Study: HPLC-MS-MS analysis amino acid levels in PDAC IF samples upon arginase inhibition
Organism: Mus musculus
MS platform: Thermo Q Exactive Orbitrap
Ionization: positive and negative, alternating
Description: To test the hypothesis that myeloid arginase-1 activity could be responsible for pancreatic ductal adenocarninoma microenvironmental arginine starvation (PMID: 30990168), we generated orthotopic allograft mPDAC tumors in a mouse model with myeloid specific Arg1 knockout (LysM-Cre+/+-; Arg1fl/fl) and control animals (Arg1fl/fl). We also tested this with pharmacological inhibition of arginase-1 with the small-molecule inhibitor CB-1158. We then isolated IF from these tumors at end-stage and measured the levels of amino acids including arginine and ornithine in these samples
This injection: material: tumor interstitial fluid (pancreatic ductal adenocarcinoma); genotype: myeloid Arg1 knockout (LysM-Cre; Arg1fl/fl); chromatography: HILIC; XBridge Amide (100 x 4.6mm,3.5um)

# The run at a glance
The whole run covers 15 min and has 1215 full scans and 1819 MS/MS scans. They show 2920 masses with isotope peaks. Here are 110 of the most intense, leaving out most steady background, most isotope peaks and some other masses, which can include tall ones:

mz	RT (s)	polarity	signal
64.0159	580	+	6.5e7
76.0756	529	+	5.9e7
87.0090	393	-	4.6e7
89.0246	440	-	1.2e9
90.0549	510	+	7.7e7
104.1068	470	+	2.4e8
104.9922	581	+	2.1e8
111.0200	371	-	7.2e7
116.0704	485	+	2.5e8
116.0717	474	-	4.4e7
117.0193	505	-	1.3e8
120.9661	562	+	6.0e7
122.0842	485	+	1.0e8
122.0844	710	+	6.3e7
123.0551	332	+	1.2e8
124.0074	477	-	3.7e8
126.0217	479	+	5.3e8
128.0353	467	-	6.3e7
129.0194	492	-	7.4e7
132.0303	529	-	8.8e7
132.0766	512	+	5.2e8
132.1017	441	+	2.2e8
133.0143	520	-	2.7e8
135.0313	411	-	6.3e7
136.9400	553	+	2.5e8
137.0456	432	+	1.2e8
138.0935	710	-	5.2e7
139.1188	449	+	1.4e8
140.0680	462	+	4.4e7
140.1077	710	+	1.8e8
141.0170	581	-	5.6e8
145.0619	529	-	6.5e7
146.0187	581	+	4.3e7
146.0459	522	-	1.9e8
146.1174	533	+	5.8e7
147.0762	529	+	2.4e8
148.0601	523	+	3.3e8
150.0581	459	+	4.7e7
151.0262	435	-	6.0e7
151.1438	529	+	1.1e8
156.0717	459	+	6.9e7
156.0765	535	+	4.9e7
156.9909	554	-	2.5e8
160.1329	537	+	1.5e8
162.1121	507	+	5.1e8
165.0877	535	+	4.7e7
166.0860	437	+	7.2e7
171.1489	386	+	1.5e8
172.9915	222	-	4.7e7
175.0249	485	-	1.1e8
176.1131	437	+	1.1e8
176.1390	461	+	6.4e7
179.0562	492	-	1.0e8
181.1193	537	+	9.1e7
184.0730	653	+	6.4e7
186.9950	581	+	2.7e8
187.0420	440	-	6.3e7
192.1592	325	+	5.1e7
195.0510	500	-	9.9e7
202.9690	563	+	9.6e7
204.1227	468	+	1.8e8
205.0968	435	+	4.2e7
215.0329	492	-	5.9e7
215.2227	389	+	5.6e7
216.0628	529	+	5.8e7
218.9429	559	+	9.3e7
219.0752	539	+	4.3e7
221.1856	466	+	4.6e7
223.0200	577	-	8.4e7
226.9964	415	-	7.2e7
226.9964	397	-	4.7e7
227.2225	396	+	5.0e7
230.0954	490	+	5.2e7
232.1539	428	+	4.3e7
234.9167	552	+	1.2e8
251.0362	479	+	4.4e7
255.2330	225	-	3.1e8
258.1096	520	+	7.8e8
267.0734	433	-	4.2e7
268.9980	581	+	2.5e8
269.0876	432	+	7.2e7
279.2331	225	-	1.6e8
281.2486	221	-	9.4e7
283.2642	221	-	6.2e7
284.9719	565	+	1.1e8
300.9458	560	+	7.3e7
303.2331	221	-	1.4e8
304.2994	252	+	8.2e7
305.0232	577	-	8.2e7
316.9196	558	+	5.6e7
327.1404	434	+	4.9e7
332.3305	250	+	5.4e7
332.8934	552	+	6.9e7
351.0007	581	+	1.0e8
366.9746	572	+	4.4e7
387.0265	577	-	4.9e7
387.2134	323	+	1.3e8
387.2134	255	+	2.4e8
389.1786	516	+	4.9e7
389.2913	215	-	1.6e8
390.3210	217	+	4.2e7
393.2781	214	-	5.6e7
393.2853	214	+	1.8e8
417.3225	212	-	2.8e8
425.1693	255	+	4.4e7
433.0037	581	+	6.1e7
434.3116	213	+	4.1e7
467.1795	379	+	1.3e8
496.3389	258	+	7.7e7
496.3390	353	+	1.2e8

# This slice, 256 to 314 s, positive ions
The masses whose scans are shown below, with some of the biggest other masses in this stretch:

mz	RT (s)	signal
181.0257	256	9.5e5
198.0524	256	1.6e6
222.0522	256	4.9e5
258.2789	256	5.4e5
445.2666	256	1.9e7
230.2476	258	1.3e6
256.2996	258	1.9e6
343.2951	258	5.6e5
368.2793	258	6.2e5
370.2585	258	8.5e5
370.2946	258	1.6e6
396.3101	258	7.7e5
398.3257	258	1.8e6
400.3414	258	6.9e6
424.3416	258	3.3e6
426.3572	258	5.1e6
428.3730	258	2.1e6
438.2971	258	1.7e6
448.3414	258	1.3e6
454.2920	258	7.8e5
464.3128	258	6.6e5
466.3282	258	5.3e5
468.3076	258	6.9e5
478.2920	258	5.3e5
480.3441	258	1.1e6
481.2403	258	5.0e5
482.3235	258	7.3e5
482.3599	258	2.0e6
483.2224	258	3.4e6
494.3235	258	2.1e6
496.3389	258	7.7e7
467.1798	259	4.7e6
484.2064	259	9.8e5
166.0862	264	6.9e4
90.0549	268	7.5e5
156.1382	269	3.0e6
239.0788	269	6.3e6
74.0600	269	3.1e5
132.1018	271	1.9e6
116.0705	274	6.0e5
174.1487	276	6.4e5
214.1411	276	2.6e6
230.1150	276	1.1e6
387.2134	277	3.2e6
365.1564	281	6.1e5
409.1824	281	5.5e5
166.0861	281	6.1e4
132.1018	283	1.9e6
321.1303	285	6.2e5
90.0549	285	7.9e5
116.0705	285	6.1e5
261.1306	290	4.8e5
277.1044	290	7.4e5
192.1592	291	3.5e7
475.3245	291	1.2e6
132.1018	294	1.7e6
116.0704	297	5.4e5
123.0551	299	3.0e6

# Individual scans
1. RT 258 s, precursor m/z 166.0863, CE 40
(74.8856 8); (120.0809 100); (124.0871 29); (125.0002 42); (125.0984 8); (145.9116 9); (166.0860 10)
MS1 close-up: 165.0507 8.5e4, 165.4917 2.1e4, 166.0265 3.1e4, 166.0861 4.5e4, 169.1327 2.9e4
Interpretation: C9H12NO2+; most likely C9H11NO2 as [M+H]+. No structure assigned. Estimated probability 0.88. The spectrum may be mixed.
Fragment ions:
m/z 120.0809 C8H10N+
m/z 166.0860 C9H12NO2+ precursor
Structure candidates for C9H11NO2 [M+H]+, most likely first:
Phenylalanine, NC(Cc1ccccc1)C(=O)O (29%)
something else (71%)

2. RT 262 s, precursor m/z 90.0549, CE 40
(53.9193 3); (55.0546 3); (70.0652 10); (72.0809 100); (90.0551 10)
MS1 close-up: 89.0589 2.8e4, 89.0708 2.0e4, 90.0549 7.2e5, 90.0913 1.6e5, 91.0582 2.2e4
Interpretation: Ion formula C3H8NO2+; adduct and structure open. Some main peaks are unassigned, so the spectrum may be mixed.

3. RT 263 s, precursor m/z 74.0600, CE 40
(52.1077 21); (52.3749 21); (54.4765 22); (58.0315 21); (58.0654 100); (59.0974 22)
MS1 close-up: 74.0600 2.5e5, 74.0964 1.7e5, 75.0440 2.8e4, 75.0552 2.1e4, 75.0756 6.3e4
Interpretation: Ion formula C3H8NO+; adduct and structure open. Some main peaks are unassigned, so the spectrum may be mixed.

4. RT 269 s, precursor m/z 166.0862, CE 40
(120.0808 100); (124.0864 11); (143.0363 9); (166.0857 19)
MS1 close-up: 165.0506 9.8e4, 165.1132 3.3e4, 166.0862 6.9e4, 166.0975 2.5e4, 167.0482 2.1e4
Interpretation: C9H12NO2+; most likely C9H11NO2 as [M+H]+. No structure assigned. Estimated probability 0.78.
Fragment ions:
m/z 120.0808 C8H10N+
m/z 166.0857 C9H12NO2+ precursor
Structure candidates for C9H11NO2 [M+H]+, most likely first:
Phenylalanine, NC(Cc1ccccc1)C(=O)O (11%)
something else (89%)

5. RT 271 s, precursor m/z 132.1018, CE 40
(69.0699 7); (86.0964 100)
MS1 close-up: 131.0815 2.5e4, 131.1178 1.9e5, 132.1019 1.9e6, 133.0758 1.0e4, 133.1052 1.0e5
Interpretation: [M+H]+ of C6H13NO2; a weak lead is Isoleucine, CCC(C)C(N)C(=O)O or something close to it. Estimated probability 0.53. Class: Carboxylic acids and derivatives.
Fragment ions:
m/z 69.0699 C5H9+
m/z 86.0964 C5H12N+
Structure candidates for C6H13NO2 [M+H]+, most likely first:
Isoleucine, CCC(C)C(N)C(=O)O (32%)
Leucine, CC(C)CC(N)C(=O)O (9%)
Norleucine, CCCCC(N)C(=O)O (3%)
something else (56%)

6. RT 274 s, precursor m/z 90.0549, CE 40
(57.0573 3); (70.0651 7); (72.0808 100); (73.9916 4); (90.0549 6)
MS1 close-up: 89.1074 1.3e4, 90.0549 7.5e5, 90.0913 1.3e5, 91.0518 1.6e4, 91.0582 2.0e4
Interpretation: Tentative composition C3H8NO2+. Some main peaks are unassigned, so the spectrum may be mixed.

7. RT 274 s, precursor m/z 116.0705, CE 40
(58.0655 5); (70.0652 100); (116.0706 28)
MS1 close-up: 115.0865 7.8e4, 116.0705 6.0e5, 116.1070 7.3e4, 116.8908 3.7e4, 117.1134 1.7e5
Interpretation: C5H10NO2+; most likely C5H9NO2 as [M+H]+. No structure assigned. Estimated probability 0.79. Class: Carboxylic acids and derivatives.
Fragment ions:
m/z 58.0655 C3H8N+
m/z 70.0652 C4H8N+
m/z 116.0706 C5H10NO2+ precursor
Structure candidates for C5H9NO2 [M+H]+, most likely first:
Proline, O=C(O)C1CCCN1 (36%)
something else (64%)

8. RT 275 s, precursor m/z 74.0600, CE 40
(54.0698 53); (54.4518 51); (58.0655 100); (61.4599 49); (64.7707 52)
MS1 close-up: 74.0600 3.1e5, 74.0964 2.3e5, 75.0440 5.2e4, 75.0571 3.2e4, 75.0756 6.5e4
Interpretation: Ion formula C3H8NO+; adduct and structure open. A better scan would help confirm this. Some main peaks are unassigned, so the spectrum may be mixed.

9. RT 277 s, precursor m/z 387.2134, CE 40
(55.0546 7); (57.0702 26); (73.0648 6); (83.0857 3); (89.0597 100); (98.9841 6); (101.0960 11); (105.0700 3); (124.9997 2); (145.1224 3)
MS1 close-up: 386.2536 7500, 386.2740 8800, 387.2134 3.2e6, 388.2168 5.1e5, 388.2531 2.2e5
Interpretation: Tentatively bis[2-(2-butoxyethoxy)ethyl] hydrogen phosphate, CCCCOCCOCCOP(=O)(O)OCCOCCOCCCC (C16H35O8P, [M+H]+). Estimated probability 0.70. Class: Organic phosphoric acids and derivatives.
Fragment ions:
m/z 55.0546 C4H7+
m/z 57.0702 C4H9+
m/z 73.0648 C4H9O+
m/z 89.0597 C4H9O2+
m/z 98.9841 H4O4P+
m/z 101.0960 C6H13O+
Structure candidates for C16H35O8P [M+H]+, most likely first:
bis[2-(2-butoxyethoxy)ethyl] hydrogen phosphate, CCCCOCCOCCOP(=O)(O)OCCOCCOCCCC (70%)
something else (30%)

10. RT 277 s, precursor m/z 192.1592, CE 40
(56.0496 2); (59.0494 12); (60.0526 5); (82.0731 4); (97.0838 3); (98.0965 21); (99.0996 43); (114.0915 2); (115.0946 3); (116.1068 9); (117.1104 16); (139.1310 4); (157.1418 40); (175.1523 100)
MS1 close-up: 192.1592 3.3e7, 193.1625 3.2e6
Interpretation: Ion formula C9H22NO3+; adduct and structure open. Some main peaks are unassigned, so the spectrum may be mixed.

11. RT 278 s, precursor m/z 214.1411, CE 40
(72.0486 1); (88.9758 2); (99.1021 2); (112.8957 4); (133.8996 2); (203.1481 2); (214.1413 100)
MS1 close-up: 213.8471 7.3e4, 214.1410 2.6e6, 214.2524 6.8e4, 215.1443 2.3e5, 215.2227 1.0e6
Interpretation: Ion formula C9H21NNaO3+; adduct and structure open. Another ion of the same compound would help confirm this.

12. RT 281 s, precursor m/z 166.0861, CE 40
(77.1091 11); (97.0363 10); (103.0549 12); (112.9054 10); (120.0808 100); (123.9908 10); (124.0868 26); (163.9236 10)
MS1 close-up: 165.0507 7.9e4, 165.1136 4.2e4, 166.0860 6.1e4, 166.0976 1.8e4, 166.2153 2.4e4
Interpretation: Tentatively Phenylalanine, NC(Cc1ccccc1)C(=O)O (C9H11NO2, [M+H]+). Estimated probability 0.52. The spectrum may be mixed.
Fragment ions:
m/z 103.0549 C8H7+
m/z 120.0808 C8H10N+
Structure candidates for C9H11NO2 [M+H]+, most likely first:
Phenylalanine, NC(Cc1ccccc1)C(=O)O (52%)
something else (48%)

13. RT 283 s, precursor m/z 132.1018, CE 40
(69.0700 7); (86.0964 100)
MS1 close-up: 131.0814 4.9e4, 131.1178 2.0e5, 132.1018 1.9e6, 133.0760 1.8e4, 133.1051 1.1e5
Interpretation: C6H14NO2+; most likely C6H13NO2 as [M+H]+. No structure assigned. Estimated probability 0.78. Class: Carboxylic acids and derivatives.
Fragment ions:
m/z 69.0700 C5H9+
m/z 86.0964 C5H12N+
Structure candidates for C6H13NO2 [M+H]+, most likely first:
Leucine, CC(C)CC(N)C(=O)O (36%)
Isoleucine, CCC(C)C(N)C(=O)O (9%)
Norleucine, CCCCC(N)C(=O)O (4%)
something else (51%)

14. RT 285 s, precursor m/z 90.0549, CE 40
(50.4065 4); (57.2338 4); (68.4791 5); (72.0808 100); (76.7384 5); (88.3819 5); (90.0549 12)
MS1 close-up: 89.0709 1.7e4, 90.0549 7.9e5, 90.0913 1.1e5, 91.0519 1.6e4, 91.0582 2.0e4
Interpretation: Ion formula C3H8NO2+; adduct and structure open. A better scan would help confirm this. Some main peaks are unassigned, so the spectrum may be mixed.

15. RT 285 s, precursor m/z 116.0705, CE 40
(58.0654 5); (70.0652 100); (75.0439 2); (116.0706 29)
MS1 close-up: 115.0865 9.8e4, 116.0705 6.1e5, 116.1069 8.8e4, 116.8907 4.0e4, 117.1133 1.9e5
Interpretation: C5H10NO2+; most likely C5H9NO2 as [M+H]+. No structure assigned. Estimated probability 0.78. Class: Carboxylic acids and derivatives.
Fragment ions:
m/z 58.0654 C3H8N+
m/z 70.0652 C4H8N+
m/z 116.0706 C5H10NO2+ precursor
Structure candidates for C5H9NO2 [M+H]+, most likely first:
Proline, O=C(O)C1CCCN1 (36%)
something else (64%)

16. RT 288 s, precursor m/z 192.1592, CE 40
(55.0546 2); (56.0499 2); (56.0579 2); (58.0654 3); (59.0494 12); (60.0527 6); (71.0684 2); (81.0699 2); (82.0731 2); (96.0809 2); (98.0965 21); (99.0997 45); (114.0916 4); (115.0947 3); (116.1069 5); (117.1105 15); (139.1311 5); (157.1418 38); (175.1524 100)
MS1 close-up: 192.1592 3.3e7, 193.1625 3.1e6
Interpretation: Ion formula C9H22NO3+; adduct and structure open. Some main peaks are unassigned, so the spectrum may be mixed.

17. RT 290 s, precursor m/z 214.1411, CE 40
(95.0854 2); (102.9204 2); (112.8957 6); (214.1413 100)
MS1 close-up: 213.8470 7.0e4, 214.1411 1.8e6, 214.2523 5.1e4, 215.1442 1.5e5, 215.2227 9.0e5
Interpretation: Ion formula C9H21NNaO3+; adduct and structure open. Another ion of the same compound would help confirm this.

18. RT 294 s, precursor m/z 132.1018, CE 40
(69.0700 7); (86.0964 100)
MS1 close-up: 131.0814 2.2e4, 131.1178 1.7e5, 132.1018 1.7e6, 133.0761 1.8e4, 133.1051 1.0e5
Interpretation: [M+H]+ of C6H13NO2; a weak lead is Isoleucine, CCC(C)C(N)C(=O)O or something close to it. Estimated probability 0.53. Class: Carboxylic acids and derivatives.
Fragment ions:
m/z 69.0700 C5H9+
m/z 86.0964 C5H12N+
Structure candidates for C6H13NO2 [M+H]+, most likely first:
Isoleucine, CCC(C)C(N)C(=O)O (32%)
Leucine, CC(C)CC(N)C(=O)O (9%)
Norleucine, CCCCC(N)C(=O)O (3%)
something else (56%)

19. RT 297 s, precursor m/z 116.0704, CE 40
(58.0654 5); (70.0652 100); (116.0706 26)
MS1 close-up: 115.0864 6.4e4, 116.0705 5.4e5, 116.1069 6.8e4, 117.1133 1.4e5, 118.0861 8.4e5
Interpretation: C5H10NO2+; most likely C5H9NO2 as [M+H]+. No structure assigned. Estimated probability 0.78. Class: Carboxylic acids and derivatives.
Fragment ions:
m/z 58.0654 C3H8N+
m/z 70.0652 C4H8N+
m/z 116.0706 C5H10NO2+ precursor
Structure candidates for C5H9NO2 [M+H]+, most likely first:
Proline, O=C(O)C1CCCN1 (36%)
something else (64%)

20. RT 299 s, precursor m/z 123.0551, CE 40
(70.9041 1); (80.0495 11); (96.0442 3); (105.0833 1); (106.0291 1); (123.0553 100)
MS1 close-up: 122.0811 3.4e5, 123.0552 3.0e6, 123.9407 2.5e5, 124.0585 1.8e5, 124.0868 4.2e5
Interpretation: Likely Nicotinamide, NC(=O)c1cccnc1 (C6H6N2O, [M+H]+). Estimated probability 0.87. Class: Pyridines and derivatives.
Fragment ions:
m/z 80.0495 C5H6N+
m/z 96.0442 C5H6NO+
m/z 106.0291 C6H4NO+
m/z 123.0553 C6H7N2O+ precursor
Structure candidates for C6H6N2O [M+H]+, most likely first:
Nicotinamide, NC(=O)c1cccnc1 (87%)
something else (13%)

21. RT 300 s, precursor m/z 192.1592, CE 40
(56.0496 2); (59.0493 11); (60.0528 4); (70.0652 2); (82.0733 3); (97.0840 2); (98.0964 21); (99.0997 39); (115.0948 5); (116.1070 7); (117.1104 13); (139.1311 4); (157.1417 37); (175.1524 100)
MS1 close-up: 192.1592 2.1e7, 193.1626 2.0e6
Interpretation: Ion formula C9H22NO3+; adduct and structure open. Some main peaks are unassigned, so the spectrum may be mixed.

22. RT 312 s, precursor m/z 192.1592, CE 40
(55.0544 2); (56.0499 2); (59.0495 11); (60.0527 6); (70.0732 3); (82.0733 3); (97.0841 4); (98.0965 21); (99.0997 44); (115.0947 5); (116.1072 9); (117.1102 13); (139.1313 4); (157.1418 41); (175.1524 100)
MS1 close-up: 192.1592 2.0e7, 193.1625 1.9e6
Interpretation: Ion formula C9H22NO3+; adduct and structure open. Some main peaks are unassigned, so the spectrum may be mixed.

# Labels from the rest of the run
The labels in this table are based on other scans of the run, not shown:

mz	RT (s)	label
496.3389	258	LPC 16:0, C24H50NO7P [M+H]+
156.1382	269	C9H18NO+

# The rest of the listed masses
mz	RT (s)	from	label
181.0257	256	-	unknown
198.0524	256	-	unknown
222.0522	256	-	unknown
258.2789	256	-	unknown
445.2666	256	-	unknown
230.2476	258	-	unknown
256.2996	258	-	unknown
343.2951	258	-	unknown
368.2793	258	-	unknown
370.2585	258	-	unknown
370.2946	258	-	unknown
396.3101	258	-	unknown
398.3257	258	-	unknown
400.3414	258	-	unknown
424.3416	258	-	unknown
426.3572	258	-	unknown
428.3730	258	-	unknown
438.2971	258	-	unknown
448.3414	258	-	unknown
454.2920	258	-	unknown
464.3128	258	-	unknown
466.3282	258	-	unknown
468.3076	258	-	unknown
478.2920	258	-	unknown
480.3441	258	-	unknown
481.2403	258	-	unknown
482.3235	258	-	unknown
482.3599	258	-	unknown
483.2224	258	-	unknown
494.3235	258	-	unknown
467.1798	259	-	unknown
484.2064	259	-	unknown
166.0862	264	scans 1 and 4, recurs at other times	probably C9H11NO2 [M+H]+ (the spectrum may be mixed) (perhaps background, or a peak's tail)
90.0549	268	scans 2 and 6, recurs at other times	probably C3H8NO2+ (the spectrum may be mixed) (perhaps background, or a peak's tail)
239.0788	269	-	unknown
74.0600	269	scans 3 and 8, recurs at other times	probably C3H8NO+ (the spectrum may be mixed) (perhaps background, or a peak's tail)
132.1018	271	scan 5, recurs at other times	tentatively Isoleucine or an isomer, C6H13NO2 [M+H]+ (perhaps background, or a peak's tail)
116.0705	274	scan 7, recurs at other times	probably C5H9NO2 [M+H]+ (perhaps background, or a peak's tail)
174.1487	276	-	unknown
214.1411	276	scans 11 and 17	probably C9H21NNaO3+
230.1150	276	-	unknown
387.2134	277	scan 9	tentatively bis[2-(2-butoxyethoxy)ethyl] hydrogen phosphate, C16H35O8P [M+H]+, usually a lab contaminant
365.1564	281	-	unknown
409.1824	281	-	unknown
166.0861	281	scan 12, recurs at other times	tentatively Phenylalanine, C9H11NO2 [M+H]+ (the spectrum may be mixed) (perhaps background, or a peak's tail)
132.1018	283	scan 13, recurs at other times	probably C6H13NO2 [M+H]+ (perhaps background, or a peak's tail)
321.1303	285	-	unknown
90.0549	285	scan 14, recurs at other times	probably C3H8NO2+ (the spectrum may be mixed) (perhaps background, or a peak's tail)
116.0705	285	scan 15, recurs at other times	probably C5H9NO2 [M+H]+ (perhaps background, or a peak's tail)
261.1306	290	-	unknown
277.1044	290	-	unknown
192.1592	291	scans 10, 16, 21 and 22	probably C9H22NO3+ (the spectrum may be mixed)
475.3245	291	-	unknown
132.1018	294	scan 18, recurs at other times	tentatively Isoleucine or an isomer, C6H13NO2 [M+H]+ (perhaps background, or a peak's tail)
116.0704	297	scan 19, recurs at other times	probably C5H9NO2 [M+H]+ (perhaps background, or a peak's tail)
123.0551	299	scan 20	likely Nicotinamide, C6H6N2O [M+H]+